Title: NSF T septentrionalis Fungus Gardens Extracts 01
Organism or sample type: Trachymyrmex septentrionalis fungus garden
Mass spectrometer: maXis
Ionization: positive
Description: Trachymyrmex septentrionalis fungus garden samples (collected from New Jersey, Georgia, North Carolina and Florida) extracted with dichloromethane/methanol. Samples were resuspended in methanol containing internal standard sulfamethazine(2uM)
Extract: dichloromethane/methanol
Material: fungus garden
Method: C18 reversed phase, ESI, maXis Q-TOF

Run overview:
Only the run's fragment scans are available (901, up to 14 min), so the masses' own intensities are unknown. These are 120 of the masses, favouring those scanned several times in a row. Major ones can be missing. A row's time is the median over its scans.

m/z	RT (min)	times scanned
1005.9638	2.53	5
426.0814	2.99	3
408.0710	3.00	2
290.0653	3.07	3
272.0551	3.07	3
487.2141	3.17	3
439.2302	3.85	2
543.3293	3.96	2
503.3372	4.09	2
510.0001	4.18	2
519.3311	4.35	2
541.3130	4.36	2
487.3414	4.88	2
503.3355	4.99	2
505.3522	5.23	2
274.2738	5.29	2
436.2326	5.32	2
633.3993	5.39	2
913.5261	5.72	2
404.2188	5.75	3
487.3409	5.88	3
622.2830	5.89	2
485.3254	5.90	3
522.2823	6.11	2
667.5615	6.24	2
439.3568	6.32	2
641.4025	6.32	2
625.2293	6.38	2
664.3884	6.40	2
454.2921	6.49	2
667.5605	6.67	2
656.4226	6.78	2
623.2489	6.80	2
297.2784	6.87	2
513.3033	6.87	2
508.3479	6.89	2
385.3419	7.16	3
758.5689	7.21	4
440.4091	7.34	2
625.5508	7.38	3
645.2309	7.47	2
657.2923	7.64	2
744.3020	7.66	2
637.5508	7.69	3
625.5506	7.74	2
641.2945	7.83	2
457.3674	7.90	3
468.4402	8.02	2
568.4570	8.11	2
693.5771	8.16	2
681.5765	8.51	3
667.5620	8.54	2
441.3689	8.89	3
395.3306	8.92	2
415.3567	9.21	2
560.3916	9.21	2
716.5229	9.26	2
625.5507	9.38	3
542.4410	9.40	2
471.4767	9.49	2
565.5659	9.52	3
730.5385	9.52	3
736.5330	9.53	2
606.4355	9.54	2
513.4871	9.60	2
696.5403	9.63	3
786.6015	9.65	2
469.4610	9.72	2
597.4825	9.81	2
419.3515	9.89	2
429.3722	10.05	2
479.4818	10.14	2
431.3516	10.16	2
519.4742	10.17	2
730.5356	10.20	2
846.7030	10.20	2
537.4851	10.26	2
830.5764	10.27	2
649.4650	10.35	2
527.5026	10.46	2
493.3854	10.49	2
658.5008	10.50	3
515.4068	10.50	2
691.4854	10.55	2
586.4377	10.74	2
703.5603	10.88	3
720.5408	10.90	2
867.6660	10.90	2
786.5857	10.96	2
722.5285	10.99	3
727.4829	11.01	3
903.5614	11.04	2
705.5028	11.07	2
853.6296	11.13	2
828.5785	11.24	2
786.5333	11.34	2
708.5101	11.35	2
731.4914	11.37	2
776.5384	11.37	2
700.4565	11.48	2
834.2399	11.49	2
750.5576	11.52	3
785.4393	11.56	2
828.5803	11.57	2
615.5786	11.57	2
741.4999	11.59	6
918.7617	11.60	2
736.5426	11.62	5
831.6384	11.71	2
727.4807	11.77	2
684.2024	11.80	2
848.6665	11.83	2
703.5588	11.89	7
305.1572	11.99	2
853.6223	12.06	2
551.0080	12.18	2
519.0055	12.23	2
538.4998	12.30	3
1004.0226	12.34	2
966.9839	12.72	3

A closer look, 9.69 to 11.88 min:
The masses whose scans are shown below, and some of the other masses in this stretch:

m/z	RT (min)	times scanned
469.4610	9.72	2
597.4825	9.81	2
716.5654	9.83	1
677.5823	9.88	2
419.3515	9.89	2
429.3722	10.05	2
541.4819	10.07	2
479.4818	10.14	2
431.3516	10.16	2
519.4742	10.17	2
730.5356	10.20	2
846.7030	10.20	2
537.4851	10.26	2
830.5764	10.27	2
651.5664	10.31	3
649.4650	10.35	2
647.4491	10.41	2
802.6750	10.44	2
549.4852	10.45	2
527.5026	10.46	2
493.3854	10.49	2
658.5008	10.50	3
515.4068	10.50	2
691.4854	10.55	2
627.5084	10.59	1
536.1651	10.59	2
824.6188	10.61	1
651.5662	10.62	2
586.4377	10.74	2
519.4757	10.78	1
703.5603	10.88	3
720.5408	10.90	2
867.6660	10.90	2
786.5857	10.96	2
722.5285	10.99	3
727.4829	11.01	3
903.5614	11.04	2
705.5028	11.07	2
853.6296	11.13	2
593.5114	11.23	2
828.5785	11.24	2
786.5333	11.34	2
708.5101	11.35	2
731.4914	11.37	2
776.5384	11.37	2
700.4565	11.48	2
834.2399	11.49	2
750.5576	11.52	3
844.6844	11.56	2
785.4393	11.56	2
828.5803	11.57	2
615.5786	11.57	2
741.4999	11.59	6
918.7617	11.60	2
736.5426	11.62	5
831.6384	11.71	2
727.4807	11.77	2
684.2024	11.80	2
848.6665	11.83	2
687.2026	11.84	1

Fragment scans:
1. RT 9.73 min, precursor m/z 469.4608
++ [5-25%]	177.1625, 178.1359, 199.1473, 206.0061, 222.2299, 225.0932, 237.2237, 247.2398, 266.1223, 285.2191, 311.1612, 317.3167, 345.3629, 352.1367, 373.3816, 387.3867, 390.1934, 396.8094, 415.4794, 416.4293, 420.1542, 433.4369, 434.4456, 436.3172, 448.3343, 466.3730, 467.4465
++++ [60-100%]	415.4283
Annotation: Tentative composition C30H61O3+.

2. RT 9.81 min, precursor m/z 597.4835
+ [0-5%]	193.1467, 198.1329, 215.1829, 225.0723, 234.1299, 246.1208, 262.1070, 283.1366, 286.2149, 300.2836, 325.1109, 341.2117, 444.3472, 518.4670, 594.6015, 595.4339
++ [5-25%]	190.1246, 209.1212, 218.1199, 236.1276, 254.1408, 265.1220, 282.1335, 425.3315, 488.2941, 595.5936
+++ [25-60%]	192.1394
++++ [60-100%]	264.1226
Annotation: Tentative composition C34H65N2O6+. Another ion of the same compound would help confirm this.
Peak formulas, by exact mass: 286.2149: C19H28NO+; 282.1335: C14H20NO5+; 265.1220: C18H17O2+; 264.1226: C14H18NO4+; 262.1070: C14H16NO4+; 236.1276: C13H18NO3+

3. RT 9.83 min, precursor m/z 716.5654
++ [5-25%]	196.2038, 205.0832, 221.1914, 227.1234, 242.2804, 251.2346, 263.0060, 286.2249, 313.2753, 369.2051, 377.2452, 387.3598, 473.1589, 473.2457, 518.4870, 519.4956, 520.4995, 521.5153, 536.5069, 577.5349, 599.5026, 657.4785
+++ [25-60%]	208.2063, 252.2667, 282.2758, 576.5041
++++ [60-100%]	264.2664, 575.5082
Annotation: Ion formula C40H78NO9+; adduct and structure open. A better scan would help confirm this.

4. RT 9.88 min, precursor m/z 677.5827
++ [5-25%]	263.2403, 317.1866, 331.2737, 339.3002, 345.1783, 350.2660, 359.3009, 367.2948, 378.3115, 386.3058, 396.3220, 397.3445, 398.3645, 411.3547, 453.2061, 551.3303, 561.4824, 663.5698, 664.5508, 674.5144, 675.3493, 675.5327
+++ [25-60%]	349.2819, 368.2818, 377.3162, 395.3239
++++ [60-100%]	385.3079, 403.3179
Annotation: Ion formula C41H77N2O5+; adduct and structure open. A better scan would help confirm this.

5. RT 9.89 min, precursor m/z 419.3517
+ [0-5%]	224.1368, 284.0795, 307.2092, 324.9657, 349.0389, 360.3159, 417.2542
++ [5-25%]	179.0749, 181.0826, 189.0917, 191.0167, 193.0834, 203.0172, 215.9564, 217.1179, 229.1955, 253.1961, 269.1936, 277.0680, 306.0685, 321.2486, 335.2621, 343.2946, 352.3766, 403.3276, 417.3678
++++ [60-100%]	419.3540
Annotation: Tentative composition C27H47O3+.

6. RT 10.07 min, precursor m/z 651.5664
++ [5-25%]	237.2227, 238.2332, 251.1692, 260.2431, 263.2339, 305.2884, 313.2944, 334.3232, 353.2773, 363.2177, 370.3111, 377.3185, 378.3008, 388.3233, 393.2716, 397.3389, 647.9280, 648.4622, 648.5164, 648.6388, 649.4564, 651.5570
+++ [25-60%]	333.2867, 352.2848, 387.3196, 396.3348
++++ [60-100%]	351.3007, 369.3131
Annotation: Tentative composition C39H75N2O5+.

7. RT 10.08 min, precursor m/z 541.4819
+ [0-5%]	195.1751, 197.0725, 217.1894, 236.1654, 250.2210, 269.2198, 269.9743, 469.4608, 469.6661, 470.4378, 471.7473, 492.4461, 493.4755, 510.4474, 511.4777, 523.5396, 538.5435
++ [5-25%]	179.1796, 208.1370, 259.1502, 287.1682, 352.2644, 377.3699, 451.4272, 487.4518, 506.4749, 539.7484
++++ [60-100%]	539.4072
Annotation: Tentative composition C33H65O5+. A better scan would help confirm this. Some main peaks are unassigned, so the spectrum may be mixed.

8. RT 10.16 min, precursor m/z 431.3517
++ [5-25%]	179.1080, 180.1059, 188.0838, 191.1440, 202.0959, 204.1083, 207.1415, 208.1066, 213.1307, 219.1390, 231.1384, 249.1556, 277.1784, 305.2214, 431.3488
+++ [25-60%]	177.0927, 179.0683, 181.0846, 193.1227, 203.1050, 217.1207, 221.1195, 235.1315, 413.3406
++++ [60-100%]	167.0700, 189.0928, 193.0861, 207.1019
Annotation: Ion formula C28H47O3+; adduct and structure open. A better scan would help confirm this.

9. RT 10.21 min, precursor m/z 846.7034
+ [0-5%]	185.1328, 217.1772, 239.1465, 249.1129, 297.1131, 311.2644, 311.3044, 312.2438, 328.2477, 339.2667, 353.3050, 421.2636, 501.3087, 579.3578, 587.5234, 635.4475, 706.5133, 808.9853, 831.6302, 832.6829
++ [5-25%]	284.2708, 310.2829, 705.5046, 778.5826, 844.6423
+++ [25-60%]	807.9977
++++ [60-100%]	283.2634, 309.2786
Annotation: Ion C48H96NO10+, likely [M+NH4]+ of C48H92O10; structure open.
Peak formulas, by exact mass: 353.3050: C22H41O3+; 309.2786: C20H37O2+; 283.2634: C18H35O2+

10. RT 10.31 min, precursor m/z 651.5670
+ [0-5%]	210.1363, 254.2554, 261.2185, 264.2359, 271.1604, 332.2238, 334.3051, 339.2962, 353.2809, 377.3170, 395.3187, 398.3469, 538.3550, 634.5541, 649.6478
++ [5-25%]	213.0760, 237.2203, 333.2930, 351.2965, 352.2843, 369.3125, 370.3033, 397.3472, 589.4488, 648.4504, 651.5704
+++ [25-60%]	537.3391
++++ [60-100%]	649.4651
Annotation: Ion formula C39H75N2O5+; adduct and structure open. A better scan would help confirm this. Some main peaks are unassigned, so the spectrum may be mixed.

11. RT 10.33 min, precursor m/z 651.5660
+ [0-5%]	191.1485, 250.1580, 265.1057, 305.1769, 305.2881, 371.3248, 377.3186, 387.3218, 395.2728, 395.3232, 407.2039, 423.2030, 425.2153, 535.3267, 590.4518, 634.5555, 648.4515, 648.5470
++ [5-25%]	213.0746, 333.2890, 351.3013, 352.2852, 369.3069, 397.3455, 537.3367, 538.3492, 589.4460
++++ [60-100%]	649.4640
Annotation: Ion formula C39H75N2O5+; adduct and structure open. A better scan would help confirm this. Some main peaks are unassigned, so the spectrum may be mixed.

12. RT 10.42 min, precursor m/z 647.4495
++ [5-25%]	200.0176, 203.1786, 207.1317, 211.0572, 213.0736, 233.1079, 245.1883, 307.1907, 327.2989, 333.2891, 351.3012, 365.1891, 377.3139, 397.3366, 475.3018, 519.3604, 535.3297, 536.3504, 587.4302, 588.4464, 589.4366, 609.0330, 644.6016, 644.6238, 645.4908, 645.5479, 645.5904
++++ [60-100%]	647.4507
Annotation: Tentative composition C36H64NaO8+. A better scan would help confirm this.

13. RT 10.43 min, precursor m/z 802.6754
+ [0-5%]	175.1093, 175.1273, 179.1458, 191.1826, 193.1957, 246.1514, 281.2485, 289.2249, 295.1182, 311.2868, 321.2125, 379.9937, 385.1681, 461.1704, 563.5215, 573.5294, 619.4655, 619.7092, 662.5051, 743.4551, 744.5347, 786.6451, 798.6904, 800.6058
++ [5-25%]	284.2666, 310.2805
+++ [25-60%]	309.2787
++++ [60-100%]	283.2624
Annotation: Tentative composition C46H92NO9+.
Structure candidates for C46H88O9 [M+NH4]+, most likely first: CCCCCCCCC=CCCCCCCCC(=O)OCCOCCOCCOCCOCCOCCOC(=O)CCCCCCCCCCCCCCC (in silico): 0.19; none of these: 0.81
Peak formulas, by exact mass: 309.2787: C20H37O2+; 283.2624: C18H35O2+

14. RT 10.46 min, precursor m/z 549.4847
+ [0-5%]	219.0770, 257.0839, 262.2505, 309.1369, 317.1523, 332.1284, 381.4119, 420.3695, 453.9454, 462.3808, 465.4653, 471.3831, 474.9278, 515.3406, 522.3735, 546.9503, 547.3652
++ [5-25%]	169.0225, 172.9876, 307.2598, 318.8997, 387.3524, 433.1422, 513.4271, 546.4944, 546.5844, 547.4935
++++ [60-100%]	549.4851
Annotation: Tentative composition C33H66NaO4+. Another ion of the same compound would help confirm this.

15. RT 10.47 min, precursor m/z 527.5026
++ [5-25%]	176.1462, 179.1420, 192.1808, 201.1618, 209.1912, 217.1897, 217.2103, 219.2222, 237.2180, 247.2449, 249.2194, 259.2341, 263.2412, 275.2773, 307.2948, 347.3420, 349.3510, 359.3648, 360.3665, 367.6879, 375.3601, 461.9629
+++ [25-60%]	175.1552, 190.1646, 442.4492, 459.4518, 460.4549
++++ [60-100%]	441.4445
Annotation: Tentative composition C33H67O4+. A better scan would help confirm this. Some main peaks are unassigned, so the spectrum may be mixed.

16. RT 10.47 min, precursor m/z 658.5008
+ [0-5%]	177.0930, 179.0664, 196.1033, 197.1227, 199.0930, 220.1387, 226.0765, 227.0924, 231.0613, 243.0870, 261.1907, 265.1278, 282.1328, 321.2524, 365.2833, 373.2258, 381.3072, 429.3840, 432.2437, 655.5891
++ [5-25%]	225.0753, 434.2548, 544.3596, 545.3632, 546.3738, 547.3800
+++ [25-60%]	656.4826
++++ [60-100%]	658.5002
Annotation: Tentative composition C38H69NNaO6+. Another ion of the same compound would help confirm this.

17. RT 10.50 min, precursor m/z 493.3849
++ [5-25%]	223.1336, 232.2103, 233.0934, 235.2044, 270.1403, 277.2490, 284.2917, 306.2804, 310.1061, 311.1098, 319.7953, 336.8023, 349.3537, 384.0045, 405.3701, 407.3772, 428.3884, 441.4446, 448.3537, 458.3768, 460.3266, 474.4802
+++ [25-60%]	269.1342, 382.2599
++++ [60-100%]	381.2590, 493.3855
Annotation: Tentative composition C28H54NaO5+. A better scan would help confirm this.

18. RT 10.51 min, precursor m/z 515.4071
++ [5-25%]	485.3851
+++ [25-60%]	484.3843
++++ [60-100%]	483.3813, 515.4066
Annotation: Tentative composition C33H55O4+. May be an in-source fragment.
Peak formulas, by exact mass: 515.4066: C33H55O4+ precursor; 483.3813: C32H51O3+

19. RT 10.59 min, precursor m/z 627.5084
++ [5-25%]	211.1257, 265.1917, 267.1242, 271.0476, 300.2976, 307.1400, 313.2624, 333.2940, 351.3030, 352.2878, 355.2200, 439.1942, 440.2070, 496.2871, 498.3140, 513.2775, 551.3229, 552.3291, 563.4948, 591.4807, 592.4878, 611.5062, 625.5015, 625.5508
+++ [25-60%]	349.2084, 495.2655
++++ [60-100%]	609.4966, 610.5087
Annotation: Tentative composition C37H68N2NaO4+. Another ion of the same compound would help confirm this.

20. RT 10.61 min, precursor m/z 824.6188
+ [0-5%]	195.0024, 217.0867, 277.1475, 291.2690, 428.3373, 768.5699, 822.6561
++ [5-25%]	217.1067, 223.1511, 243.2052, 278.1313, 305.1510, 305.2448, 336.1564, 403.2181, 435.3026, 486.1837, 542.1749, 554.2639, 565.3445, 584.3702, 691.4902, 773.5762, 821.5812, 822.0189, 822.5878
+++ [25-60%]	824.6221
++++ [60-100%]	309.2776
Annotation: A weak lead: HexCer 39:1;O4, C45H87NO10, [M+Na]+. Another ion of the same compound would help confirm this.
Peak formulas, by exact mass: 824.6221: C45H87NNaO10+ precursor; 428.3373: C24H46NO5+; 305.2448: C18H34NaO2+; 291.2690: C20H35O+; 217.1067: C10H17O5+; 217.0867: C13H13O3+

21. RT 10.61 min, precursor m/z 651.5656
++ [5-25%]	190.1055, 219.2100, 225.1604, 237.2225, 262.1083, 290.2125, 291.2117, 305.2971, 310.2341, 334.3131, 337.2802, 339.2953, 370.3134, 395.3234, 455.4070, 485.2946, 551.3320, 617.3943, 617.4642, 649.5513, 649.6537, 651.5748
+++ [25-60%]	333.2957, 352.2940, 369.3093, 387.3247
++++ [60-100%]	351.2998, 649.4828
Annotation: Ion formula C39H75N2O5+; adduct and structure open. A better scan would help confirm this.

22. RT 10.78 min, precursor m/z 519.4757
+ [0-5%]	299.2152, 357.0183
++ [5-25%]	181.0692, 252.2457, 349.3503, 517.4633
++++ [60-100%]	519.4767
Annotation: Tentative composition C34H63O3+. Another ion of the same compound would help confirm this.

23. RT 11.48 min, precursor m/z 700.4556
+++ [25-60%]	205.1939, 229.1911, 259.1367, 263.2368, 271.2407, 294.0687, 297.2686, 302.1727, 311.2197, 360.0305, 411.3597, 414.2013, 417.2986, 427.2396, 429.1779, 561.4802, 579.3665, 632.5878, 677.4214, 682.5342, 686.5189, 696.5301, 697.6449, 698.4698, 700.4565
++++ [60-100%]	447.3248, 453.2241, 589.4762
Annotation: Candidate ion formulas, none certain: C36H66N3O8S+ 0.12.

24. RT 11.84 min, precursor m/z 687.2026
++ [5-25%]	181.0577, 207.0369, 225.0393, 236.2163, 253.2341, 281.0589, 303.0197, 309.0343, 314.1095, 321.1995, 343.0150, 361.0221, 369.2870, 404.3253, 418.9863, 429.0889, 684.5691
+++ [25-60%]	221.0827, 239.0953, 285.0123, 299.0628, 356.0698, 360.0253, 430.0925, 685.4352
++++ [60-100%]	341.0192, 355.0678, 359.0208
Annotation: Reads as siloxane background ion. A better scan would help confirm this.

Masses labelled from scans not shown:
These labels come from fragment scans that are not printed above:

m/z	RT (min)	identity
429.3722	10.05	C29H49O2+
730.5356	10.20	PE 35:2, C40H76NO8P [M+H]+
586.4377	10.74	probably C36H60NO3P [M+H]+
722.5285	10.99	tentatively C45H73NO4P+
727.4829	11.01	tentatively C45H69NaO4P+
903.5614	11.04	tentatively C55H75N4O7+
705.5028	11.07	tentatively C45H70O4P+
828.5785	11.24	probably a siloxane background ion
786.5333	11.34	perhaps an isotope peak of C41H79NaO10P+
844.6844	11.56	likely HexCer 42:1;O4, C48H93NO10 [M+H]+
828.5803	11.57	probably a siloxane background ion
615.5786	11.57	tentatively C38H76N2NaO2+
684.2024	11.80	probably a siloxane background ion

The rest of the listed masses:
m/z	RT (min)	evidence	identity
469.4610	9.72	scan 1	tentatively C30H61O3+
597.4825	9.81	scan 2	tentatively C34H65N2O6+
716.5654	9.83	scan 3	probably C40H78NO9+
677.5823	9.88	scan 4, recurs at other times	probably C41H77N2O5+ (perhaps background, or a peak's tail)
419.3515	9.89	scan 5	tentatively C27H47O3+
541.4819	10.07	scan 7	tentatively C33H65O5+ (the spectrum may be mixed)
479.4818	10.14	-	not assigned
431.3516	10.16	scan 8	probably C28H47O3+
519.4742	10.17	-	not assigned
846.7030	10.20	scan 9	probably C48H92O10 [M+NH4]+
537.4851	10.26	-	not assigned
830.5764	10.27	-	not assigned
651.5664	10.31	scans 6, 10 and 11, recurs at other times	tentatively C39H75N2O5+ (perhaps background, or a peak's tail)
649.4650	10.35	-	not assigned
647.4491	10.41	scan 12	tentatively C36H64NaO8+
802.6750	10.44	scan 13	tentatively C46H92NO9+
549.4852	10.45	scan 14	tentatively C33H66NaO4+
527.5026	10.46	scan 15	tentatively C33H67O4+ (the spectrum may be mixed)
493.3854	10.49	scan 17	tentatively C28H54NaO5+
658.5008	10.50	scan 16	tentatively C38H69NNaO6+
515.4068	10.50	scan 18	tentatively C33H55O4+
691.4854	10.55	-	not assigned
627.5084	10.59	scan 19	tentatively C37H68N2NaO4+
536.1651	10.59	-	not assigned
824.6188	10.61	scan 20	tentatively HexCer 39:1;O4, C45H87NO10 [M+Na]+
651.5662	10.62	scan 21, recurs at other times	probably C39H75N2O5+ (perhaps background, or a peak's tail)
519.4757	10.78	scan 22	tentatively C34H63O3+
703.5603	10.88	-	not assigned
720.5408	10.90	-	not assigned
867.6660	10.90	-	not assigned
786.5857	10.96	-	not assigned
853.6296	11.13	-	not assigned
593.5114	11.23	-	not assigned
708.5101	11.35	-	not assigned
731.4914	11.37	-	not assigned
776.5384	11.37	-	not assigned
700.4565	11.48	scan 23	not assigned
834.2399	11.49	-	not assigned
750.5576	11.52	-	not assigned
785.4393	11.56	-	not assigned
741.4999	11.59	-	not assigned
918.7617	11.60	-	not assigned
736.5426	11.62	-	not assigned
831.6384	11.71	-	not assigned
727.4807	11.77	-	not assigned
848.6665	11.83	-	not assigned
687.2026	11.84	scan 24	probably a siloxane background ion